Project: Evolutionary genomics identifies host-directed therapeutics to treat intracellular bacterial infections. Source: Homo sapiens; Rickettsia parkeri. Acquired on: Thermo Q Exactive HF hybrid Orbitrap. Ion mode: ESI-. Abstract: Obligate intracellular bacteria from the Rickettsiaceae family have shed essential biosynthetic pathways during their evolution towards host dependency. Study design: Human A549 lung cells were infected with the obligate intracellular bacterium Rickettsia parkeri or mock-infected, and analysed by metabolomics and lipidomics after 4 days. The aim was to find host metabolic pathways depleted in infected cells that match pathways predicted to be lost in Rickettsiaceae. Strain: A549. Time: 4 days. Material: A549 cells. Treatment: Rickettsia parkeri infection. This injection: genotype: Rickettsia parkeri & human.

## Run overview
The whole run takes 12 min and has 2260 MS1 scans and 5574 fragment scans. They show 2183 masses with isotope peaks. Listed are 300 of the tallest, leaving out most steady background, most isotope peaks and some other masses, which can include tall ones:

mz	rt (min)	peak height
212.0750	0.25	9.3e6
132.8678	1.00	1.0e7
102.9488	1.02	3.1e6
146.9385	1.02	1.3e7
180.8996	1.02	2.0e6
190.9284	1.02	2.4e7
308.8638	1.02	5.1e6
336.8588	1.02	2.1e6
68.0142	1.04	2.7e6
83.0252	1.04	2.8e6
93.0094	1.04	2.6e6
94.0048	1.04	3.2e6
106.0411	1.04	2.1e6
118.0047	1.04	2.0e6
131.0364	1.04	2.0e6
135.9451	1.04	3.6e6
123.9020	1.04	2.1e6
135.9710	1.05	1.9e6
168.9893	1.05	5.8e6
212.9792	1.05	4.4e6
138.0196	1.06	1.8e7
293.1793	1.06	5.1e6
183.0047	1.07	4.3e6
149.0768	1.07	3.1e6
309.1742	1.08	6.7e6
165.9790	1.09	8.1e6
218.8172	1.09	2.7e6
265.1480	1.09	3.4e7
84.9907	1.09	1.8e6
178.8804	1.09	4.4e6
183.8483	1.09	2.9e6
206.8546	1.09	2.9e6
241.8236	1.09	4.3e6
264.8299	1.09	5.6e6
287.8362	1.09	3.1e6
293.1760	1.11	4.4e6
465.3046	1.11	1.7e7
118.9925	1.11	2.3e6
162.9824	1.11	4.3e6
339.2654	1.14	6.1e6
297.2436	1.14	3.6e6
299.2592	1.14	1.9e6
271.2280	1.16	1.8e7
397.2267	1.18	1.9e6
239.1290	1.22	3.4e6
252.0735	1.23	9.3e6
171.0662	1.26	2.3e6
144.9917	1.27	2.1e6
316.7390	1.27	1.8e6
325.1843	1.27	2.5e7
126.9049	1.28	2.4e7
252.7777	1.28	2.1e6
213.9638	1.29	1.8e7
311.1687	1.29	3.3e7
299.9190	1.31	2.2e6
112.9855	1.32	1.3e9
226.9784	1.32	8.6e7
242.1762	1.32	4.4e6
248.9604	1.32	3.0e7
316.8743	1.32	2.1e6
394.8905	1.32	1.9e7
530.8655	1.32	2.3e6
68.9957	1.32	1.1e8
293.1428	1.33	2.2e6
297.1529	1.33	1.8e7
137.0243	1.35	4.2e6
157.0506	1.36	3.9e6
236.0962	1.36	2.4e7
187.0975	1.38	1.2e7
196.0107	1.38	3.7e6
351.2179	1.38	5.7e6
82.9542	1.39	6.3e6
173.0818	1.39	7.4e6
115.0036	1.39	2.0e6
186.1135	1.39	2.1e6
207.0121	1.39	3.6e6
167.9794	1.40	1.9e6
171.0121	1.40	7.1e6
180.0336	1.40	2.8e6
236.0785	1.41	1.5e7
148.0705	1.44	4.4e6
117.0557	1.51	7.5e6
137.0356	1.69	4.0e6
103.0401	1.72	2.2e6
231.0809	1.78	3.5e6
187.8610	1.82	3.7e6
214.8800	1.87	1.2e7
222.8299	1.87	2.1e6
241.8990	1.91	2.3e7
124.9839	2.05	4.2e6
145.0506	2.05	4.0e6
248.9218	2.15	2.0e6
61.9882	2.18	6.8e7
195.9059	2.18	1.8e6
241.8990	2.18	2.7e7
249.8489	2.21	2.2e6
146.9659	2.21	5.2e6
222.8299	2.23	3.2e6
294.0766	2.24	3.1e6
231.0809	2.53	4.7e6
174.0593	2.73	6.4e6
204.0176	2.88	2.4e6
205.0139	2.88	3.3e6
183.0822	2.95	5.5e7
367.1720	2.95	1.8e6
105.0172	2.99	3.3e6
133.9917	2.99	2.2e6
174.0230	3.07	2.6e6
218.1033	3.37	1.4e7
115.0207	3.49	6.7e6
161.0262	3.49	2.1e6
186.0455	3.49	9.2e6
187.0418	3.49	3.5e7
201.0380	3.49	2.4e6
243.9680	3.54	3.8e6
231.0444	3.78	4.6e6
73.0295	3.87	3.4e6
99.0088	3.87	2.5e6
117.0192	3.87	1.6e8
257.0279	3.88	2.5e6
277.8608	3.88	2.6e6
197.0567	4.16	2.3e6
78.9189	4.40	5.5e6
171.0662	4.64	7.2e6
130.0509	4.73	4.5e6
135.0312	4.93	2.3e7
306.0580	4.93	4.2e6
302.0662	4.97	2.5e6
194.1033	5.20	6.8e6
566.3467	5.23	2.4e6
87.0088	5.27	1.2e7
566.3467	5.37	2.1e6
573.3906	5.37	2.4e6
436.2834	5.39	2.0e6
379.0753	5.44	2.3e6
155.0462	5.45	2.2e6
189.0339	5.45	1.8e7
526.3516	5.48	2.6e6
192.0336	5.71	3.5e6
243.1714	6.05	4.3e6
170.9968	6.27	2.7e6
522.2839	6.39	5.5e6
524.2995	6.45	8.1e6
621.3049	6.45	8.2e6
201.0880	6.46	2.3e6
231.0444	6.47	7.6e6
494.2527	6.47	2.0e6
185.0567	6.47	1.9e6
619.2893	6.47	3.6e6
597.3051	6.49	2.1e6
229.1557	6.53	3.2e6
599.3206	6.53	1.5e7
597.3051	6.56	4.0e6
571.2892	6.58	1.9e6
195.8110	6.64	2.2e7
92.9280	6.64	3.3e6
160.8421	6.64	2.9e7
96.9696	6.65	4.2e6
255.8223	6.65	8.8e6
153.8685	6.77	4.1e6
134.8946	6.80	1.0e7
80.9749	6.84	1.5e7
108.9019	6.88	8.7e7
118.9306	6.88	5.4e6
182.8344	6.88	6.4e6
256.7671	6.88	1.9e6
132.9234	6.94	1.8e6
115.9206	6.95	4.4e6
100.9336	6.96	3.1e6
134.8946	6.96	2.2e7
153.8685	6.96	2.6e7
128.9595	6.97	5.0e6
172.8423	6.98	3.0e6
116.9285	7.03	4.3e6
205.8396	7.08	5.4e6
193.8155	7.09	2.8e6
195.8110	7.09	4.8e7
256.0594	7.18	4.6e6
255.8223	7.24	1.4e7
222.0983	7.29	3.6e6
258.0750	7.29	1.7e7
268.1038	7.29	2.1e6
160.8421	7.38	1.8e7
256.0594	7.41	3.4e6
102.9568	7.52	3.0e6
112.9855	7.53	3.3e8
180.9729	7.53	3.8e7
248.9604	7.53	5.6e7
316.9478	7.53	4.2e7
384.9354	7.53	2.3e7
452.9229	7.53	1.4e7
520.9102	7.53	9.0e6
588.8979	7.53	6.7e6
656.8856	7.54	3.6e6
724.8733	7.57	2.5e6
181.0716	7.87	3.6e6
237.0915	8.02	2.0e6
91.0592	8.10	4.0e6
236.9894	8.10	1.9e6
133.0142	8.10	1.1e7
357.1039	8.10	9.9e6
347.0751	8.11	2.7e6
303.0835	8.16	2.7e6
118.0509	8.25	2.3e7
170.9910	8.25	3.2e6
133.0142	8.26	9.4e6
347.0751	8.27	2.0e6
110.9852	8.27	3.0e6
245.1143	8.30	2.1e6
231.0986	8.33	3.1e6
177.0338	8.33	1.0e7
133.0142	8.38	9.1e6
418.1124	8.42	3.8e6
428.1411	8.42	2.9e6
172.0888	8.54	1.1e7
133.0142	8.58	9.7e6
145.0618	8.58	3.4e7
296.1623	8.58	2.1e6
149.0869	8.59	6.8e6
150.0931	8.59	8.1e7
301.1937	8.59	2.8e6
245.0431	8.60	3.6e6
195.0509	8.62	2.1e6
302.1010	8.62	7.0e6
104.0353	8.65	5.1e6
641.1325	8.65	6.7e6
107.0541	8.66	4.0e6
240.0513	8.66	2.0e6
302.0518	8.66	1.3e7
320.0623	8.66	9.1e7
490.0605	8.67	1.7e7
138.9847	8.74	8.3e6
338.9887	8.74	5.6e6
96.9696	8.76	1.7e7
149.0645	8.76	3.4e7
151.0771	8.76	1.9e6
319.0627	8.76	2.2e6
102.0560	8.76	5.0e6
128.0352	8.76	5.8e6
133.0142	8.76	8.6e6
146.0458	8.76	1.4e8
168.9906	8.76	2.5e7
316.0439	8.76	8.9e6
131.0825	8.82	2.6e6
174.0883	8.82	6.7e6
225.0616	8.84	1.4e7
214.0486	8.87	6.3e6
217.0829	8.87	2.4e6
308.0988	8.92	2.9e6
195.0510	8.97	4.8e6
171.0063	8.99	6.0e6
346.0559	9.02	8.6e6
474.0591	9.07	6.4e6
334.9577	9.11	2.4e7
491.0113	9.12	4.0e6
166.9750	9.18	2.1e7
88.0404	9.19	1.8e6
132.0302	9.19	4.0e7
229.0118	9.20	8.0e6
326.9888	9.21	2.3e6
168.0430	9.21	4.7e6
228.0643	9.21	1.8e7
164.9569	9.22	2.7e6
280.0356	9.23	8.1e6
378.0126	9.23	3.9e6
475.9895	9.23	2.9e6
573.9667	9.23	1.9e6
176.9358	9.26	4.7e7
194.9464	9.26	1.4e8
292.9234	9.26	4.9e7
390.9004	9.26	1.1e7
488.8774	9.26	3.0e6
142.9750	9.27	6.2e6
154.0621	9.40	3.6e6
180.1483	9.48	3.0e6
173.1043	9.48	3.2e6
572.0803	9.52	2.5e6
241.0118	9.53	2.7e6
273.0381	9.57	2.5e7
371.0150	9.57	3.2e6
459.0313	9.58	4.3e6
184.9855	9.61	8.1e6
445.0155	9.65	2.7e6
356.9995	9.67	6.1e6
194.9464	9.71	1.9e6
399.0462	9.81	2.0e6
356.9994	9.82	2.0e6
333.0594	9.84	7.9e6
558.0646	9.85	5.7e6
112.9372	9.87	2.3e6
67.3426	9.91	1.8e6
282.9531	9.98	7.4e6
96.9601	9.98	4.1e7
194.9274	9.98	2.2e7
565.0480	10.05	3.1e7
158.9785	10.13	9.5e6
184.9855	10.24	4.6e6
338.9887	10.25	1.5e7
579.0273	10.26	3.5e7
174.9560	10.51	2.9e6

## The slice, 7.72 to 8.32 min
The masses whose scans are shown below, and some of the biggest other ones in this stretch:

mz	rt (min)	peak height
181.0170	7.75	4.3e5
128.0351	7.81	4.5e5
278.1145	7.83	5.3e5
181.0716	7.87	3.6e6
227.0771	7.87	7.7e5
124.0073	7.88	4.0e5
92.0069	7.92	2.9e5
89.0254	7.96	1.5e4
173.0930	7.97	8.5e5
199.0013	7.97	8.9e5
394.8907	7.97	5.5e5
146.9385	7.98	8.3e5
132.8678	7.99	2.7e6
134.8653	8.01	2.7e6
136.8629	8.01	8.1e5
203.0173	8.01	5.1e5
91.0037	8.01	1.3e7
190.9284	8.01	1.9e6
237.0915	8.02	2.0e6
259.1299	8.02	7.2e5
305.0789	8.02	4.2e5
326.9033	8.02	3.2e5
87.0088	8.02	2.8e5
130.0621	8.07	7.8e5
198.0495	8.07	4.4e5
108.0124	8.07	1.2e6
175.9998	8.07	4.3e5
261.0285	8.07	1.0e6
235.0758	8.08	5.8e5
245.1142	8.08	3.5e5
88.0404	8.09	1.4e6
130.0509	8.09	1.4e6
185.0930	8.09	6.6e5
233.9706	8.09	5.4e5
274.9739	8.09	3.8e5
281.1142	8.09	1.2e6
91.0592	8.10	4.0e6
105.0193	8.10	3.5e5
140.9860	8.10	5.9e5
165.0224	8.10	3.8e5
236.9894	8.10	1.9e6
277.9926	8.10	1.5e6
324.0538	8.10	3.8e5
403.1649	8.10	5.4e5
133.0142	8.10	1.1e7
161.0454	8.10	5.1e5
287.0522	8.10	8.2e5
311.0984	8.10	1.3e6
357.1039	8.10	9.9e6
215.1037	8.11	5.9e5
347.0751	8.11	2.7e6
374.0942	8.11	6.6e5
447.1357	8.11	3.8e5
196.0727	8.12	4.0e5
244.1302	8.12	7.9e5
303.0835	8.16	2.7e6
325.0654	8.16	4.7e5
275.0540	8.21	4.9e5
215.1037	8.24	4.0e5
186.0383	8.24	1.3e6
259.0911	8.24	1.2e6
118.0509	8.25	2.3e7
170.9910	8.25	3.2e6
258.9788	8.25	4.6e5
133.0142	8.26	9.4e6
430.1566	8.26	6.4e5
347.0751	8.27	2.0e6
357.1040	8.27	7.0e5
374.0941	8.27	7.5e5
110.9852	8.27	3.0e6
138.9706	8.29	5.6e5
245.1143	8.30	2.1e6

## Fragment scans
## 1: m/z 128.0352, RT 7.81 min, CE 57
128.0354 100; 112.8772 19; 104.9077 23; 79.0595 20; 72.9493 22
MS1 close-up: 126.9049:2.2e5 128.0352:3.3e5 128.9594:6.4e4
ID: Composition C5H6NO3-; not identified further.

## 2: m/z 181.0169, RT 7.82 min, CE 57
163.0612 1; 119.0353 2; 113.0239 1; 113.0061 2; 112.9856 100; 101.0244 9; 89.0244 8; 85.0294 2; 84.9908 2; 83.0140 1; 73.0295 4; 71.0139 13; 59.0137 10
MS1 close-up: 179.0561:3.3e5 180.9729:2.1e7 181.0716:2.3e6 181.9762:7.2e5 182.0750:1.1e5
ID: No confident formula. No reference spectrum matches. The spectrum may be mixed.

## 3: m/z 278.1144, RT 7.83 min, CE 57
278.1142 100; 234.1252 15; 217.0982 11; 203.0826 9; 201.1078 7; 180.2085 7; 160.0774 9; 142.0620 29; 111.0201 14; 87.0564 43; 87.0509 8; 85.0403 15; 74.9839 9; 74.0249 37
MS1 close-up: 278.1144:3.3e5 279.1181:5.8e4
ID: [M-H]- of C13H17N3O4; a weak lead is Phe-Gly-Gly, NC(Cc1ccccc1)C(=O)NCC(=O)NCC(=O)O or something close to it.
Peak formulas, by exact mass:
- m/z 74.0249 C2H4NO2-
- m/z 85.0403 C3H5N2O-
- m/z 87.0564 C3H7N2O-
- m/z 111.0201 C4H3N2O2-
- m/z 142.0620 C5H8N3O2-
- m/z 160.0774 C10H10NO-
- m/z 203.0826 C11H11N2O2- (loss of C2H5NO2)
- m/z 217.0982 C12H13N2O2- (loss of CH3NO2)
- m/z 234.1252 C12H16N3O2- (loss of CO2)
- m/z 278.1142 precursor

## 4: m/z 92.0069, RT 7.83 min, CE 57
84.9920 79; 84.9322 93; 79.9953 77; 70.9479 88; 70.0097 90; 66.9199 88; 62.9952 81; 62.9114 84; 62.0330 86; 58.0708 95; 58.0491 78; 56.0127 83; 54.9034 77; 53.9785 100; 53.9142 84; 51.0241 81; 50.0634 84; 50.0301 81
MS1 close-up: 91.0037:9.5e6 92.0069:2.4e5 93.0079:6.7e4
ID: Best ion formula, uncertain: C2H3O4-. The selected precursor is its M+1 isotope peak.

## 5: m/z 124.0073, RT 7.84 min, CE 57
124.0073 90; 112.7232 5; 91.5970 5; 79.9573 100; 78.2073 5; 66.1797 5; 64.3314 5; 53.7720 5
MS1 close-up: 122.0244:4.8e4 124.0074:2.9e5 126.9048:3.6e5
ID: [M-H]- of C2H7NO3S, probably Taurine, NCCS(=O)(=O)O. This scan alone may not settle the call.
Candidates for C2H7NO3S [M-H]-, with the chance of each:
- Taurine, NCCS(=O)(=O)O (0.86)
- dimethylsulfamic acid, CN(C)S(=O)(=O)O (0.03)
- not listed (0.11)

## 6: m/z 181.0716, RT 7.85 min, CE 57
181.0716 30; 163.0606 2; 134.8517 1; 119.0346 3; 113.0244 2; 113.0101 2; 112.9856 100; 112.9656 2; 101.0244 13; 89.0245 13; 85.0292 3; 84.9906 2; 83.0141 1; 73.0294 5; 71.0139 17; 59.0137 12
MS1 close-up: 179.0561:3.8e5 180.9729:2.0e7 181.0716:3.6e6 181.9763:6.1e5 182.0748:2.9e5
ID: [M-H]- of C6H14O6; probably Mannitol, OCC(O)C(O)C(O)C(O)CO or a near isomer. Much of the strong signal is not assigned to this ion. The spectrum may be mixed.

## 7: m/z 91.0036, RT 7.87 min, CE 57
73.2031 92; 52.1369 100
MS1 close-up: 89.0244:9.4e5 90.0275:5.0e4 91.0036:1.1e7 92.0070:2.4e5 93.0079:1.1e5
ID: Best ion formula, uncertain: C2H3O4-. This scan alone may not settle the call. Much of the strong signal is not assigned to this ion.

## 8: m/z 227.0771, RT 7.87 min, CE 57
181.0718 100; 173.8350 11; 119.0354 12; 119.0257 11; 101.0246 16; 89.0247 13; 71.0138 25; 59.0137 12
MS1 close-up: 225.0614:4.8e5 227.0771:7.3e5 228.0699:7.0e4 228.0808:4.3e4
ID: Appears at about the same time as scan 6, and the two masses fit one molecule, C6H14O6, as [M-H]- there and [M+HCOO]- here. So this ion is probably C7H15O8-.
Peak formulas, by exact mass:
- m/z 59.0137 C2H3O2-
- m/z 71.0138 C3H3O2-
- m/z 89.0247 C3H5O3-
- m/z 101.0246 C4H5O3-
- m/z 119.0354 C4H7O4-
- m/z 181.0718 C6H13O6- (loss of CH2O2)

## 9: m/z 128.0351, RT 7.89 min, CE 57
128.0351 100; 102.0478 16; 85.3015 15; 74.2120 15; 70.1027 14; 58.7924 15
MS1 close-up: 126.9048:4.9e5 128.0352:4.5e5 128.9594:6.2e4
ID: Composition C5H6NO3-; not identified further. This scan alone may not settle the call.

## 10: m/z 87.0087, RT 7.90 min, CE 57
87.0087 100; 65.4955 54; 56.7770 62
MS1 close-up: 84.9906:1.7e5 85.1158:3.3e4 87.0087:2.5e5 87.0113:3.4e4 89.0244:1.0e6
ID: Best ion formula, uncertain: C3H3O3-. This scan alone may not settle the call. Much of the strong signal is not assigned to this ion.

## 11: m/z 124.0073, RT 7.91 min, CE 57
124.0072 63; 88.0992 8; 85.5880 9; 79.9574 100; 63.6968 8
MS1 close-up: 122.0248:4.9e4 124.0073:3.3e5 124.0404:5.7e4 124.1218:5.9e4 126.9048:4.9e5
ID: Likely formula C2H7NO3S ([M-H]-, ion C2H6NO3S-). This scan alone may not settle the call.
Candidates for C2H7NO3S [M-H]-, with the chance of each:
- Taurine, NCCS(=O)(=O)O (0.42)
- dimethylsulfamic acid, CN(C)S(=O)(=O)O (0.03)
- not listed (0.55)

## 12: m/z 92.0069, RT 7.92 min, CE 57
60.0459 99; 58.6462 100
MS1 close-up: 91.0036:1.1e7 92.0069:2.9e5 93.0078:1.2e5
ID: Best ion formula, uncertain: C2H3O4-. The selected precursor is its M+1 isotope peak.

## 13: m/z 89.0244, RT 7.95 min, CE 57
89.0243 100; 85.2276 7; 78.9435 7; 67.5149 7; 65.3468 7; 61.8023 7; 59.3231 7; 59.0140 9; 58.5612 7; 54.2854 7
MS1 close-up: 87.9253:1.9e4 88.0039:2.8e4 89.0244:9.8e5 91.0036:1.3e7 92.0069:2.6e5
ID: Composition C3H5O3-; not identified further. Possibly formed in the source.

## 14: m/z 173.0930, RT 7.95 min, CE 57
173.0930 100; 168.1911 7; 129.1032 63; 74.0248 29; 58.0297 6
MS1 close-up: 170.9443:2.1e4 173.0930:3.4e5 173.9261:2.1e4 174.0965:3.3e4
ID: Likely formula C7H14N2O3 ([M-H]-, ion C7H13N2O3-). Likely class: Carboxylic acids and derivatives.
Candidates for C7H14N2O3 [M-H]-, with the chance of each:
- val-gly, CC(C)C(N)C(=O)NCC(=O)O (0.46)
- not listed (0.54)
Peak formulas, by exact mass:
- m/z 58.0297 C2H4NO-
- m/z 74.0248 C2H4NO2- (loss of C5H9NO)
- m/z 129.1032 C6H13N2O- (loss of CO2)
- m/z 173.0930 precursor

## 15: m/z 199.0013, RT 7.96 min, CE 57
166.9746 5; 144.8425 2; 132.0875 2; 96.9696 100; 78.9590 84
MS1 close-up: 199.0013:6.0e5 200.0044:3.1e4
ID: Likely formula C4H9O7P ([M-H]-, ion C4H8O7P-).
Candidates for C4H9O7P [M-H]-, with the chance of each:
- Erythrose 4-phosphate, O=CC(O)C(O)COP(=O)(O)O (0.49)
- phosphono 2,3-dihydroxybutanoate, CC(O)C(O)C(=O)OP(=O)(O)O (0.06)
- not listed (0.45)
Peak formulas, by exact mass:
- m/z 78.9590 O3P-
- m/z 96.9696 H2O4P-
- m/z 166.9746 C3H4O6P- (loss of CH4O)

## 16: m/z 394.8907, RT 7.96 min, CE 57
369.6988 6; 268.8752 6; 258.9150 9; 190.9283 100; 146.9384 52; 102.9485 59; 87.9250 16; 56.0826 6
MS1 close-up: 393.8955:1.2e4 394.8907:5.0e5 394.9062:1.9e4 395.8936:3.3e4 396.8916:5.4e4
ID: Likely inorganic or metal-containing ion.

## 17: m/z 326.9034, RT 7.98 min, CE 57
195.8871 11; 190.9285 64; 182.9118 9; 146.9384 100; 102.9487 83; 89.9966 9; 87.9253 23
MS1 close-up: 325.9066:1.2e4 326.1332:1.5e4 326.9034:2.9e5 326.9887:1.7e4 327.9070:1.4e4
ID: Likely inorganic or metal-containing ion.

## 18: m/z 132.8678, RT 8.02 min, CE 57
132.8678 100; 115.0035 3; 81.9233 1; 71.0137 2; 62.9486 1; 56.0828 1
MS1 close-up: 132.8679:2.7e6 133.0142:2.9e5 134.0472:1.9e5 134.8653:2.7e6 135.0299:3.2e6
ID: No confident formula. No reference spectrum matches.

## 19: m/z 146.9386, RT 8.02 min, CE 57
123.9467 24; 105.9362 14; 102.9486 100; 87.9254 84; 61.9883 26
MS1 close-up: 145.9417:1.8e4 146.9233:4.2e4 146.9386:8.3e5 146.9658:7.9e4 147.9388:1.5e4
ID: Likely inorganic or metal-containing ion.

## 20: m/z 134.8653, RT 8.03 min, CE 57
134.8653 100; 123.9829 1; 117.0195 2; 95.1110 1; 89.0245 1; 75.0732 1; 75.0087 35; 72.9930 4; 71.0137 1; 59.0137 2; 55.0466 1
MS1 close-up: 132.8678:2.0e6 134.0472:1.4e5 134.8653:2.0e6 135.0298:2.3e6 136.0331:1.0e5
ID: No confident formula. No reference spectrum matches. The spectrum may be mixed.

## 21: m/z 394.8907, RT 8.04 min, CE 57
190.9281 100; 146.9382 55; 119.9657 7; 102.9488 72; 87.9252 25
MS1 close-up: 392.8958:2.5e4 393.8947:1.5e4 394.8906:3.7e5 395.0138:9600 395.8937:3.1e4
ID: Likely inorganic or metal-containing ion.

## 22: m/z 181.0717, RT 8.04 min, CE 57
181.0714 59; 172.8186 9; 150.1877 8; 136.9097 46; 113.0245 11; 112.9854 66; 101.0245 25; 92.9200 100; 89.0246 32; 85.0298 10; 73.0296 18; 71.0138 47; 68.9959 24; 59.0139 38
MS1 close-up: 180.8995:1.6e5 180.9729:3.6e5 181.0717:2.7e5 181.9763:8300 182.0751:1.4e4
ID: Composition C6H13O6-; not identified further. Much of the strong signal is not assigned to this ion. The spectrum may be mixed.

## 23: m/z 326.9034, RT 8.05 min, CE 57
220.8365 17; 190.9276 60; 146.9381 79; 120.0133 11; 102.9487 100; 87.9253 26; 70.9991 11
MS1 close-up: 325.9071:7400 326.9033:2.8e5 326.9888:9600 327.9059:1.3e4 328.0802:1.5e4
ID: Likely inorganic or metal-containing ion.

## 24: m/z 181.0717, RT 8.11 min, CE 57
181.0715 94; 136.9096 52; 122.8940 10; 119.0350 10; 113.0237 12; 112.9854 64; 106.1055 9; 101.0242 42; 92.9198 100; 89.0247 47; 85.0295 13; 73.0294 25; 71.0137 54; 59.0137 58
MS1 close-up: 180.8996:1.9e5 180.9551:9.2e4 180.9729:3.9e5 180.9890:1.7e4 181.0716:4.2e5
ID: Composition C6H13O6-; not identified further. Likely class: Organooxygen compounds. The spectrum may be mixed.
Peak formulas, by exact mass:
- m/z 59.0137 C2H3O2-
- m/z 71.0137 C3H3O2-
- m/z 73.0294 C3H5O2-
- m/z 85.0295 C4H5O2-
- m/z 89.0247 C3H5O3- (loss of C3H8O3)
- m/z 101.0242 C4H5O3-
- m/z 113.0237 C5H5O3-
- m/z 119.0350 C4H7O4- (loss of C2H6O2)
- m/z 181.0715 precursor

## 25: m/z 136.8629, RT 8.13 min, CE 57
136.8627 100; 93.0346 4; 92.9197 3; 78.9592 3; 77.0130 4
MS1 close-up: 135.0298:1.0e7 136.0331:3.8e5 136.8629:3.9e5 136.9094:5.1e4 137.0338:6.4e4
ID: Likely inorganic or metal-containing ion.

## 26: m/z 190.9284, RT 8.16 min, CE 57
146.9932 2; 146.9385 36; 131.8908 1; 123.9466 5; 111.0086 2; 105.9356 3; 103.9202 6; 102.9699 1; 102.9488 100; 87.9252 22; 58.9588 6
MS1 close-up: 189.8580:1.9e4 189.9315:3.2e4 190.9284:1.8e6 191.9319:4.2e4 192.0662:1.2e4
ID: Likely inorganic or metal-containing ion.

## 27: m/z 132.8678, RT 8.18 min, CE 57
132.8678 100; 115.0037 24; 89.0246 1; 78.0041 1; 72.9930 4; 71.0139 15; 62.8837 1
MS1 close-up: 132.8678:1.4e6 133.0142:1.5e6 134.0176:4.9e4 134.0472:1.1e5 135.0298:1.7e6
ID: No confident formula. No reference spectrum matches. The spectrum may be mixed.

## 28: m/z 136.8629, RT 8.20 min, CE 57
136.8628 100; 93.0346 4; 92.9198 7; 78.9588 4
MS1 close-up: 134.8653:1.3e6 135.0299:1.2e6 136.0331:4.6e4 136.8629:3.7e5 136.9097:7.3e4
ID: Likely inorganic or metal-containing ion.

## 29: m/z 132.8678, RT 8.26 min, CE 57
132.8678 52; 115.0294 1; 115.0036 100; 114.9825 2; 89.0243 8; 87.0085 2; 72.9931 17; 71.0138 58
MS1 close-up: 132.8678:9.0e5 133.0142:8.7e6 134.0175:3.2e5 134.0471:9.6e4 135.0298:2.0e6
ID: No confident formula. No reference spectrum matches. The spectrum may be mixed.

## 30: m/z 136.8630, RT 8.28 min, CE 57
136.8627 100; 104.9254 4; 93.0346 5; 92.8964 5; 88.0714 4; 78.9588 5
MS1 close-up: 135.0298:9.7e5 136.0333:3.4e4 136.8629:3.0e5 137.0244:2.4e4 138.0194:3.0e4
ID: Likely inorganic or metal-containing ion. This scan alone may not settle the call.

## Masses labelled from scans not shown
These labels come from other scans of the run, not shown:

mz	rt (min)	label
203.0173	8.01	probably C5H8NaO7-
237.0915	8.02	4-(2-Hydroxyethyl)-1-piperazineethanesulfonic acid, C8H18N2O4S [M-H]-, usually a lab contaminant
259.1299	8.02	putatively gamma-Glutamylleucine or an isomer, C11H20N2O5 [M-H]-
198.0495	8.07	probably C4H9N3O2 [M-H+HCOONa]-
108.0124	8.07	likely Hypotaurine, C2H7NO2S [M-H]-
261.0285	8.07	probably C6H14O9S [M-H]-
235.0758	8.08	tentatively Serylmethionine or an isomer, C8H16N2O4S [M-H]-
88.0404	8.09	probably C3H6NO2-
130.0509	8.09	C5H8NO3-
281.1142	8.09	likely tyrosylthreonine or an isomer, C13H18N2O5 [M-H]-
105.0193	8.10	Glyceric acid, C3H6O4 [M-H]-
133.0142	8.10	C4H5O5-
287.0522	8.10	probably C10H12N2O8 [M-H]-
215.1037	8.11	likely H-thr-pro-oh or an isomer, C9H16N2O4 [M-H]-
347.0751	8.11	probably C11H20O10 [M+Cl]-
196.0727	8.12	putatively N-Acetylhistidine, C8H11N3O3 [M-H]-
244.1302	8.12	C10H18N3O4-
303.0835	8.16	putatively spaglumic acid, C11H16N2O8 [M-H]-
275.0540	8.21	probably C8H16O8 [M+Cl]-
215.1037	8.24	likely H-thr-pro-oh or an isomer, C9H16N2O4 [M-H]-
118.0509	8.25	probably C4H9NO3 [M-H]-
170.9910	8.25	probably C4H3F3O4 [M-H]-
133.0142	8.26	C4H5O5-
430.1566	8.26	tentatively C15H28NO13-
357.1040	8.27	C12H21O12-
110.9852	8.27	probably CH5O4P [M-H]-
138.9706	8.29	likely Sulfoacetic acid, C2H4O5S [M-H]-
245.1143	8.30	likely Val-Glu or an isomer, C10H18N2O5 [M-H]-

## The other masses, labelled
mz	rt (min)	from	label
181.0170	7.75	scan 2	no label
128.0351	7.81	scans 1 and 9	probably C5H6NO3-
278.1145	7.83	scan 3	tentatively Phe-Gly-Gly or an isomer, C13H17N3O4 [M-H]-
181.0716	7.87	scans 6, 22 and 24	likely Mannitol or an isomer, C6H14O6 [M-H]- (the spectrum may be mixed)
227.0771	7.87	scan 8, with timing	probably [M+HCOO]- of the molecule that gives 181.0716 (likely Mannitol or an isomer)
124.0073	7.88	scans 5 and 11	likely Taurine, C2H7NO3S [M-H]-
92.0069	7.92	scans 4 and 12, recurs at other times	perhaps an isotope peak of C2H3O4- (perhaps background, or a peak's tail)
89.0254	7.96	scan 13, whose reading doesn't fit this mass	no label
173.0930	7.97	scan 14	probably C7H14N2O3 [M-H]-
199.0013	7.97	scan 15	probably C4H9O7P [M-H]-
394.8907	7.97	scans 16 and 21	probably an inorganic or metal-containing ion
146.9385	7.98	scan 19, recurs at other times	probably an inorganic or metal-containing ion (perhaps background, or a peak's tail)
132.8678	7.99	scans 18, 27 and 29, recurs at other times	no label (perhaps background, or a peak's tail)
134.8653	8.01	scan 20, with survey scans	probably an isotope peak of 132.8678
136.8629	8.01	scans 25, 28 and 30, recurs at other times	probably an inorganic or metal-containing ion (perhaps background, or a peak's tail)
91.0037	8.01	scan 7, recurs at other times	tentatively C2H3O4- (the spectrum may be mixed) (perhaps background, or a peak's tail)
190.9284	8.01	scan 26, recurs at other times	probably an inorganic or metal-containing ion (perhaps background, or a peak's tail)
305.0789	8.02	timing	probably [M-H+HCOONa]- of the molecule that gives 237.0915 (C8H18N2O4S), usually a lab contaminant
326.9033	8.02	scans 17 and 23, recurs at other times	probably an inorganic or metal-containing ion (perhaps background, or a peak's tail)
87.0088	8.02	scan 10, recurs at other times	tentatively C3H3O3- (the spectrum may be mixed) (perhaps background, or a peak's tail)
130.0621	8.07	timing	probably [M-H]- of the molecule that gives 198.0495 (C4H9N3O2)
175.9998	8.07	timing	probably [M-H+HCOONa]- of the molecule that gives 108.0124 (likely Hypotaurine)
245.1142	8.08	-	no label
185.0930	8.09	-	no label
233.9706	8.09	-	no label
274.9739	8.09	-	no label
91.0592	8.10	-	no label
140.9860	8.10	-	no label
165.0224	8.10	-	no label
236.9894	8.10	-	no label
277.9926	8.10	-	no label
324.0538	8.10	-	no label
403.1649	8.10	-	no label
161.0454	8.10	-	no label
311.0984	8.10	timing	probably [M-H]- of the molecule that gives 347.0751 (C11H20O10)
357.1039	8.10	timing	probably [M+HCOO]- of the molecule that gives 347.0751 (C11H20O10)
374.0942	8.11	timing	probably [M+NO3]- of the molecule that gives 347.0751 (C11H20O10)
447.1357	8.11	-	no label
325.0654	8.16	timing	probably [M+Na-2H]- of the molecule that gives 303.0835 (putatively spaglumic acid)
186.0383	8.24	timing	probably [M-H+HCOONa]- of the molecule that gives 118.0509 (C4H9NO3)
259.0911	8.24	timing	probably [2M+Na-2H]- of the molecule that gives 118.0509 (C4H9NO3)
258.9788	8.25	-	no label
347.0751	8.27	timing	probably [M+Cl]- of the molecule that gives 357.1040 (C11H20O10)
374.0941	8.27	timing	probably [M+NO3]- of the molecule that gives 357.1040 (C11H20O10)

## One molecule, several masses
- At 7.87 min, 2 masses probably come from one molecule, likely Mannitol or an isomer (C6H14O6): 181.0716 [M-H]- and 227.0771 [M+HCOO]-.
- At 8.02 min, 2 masses probably come from one molecule, 4-(2-Hydroxyethyl)-1-piperazineethanesulfonic acid (C8H18N2O4S), usually a lab contaminant: 237.0915 [M-H]- and 305.0789 [M-H+HCOONa]-.
- At 8.07 min, 2 masses probably come from one molecule, C4H9N3O2: 198.0495 [M-H+HCOONa]- and 130.0621 [M-H]-.
- At 8.07 min, 2 masses probably come from one molecule, likely Hypotaurine (C2H7NO2S): 108.0124 [M-H]- and 175.9998 [M-H+HCOONa]-.
- At 8.11 min, 4 masses probably come from one molecule, C11H20O10: 347.0751 [M+Cl]-, 311.0984 [M-H]-, 357.1039 [M+HCOO]- and 374.0942 [M+NO3]-.
- At 8.16 min, 2 masses probably come from one molecule, putatively spaglumic acid (C11H16N2O8): 303.0835 [M-H]- and 325.0654 [M+Na-2H]-.
- At 8.25 min, 3 masses probably come from one molecule, C4H9NO3: 118.0509 [M-H]-, 186.0383 [M-H+HCOONa]- and 259.0911 [2M+Na-2H]-.
- At 8.27 min, 3 masses probably come from one molecule, C11H20O10: 357.1040 [M+HCOO]-, 347.0751 [M+Cl]- and 374.0941 [M+NO3]-.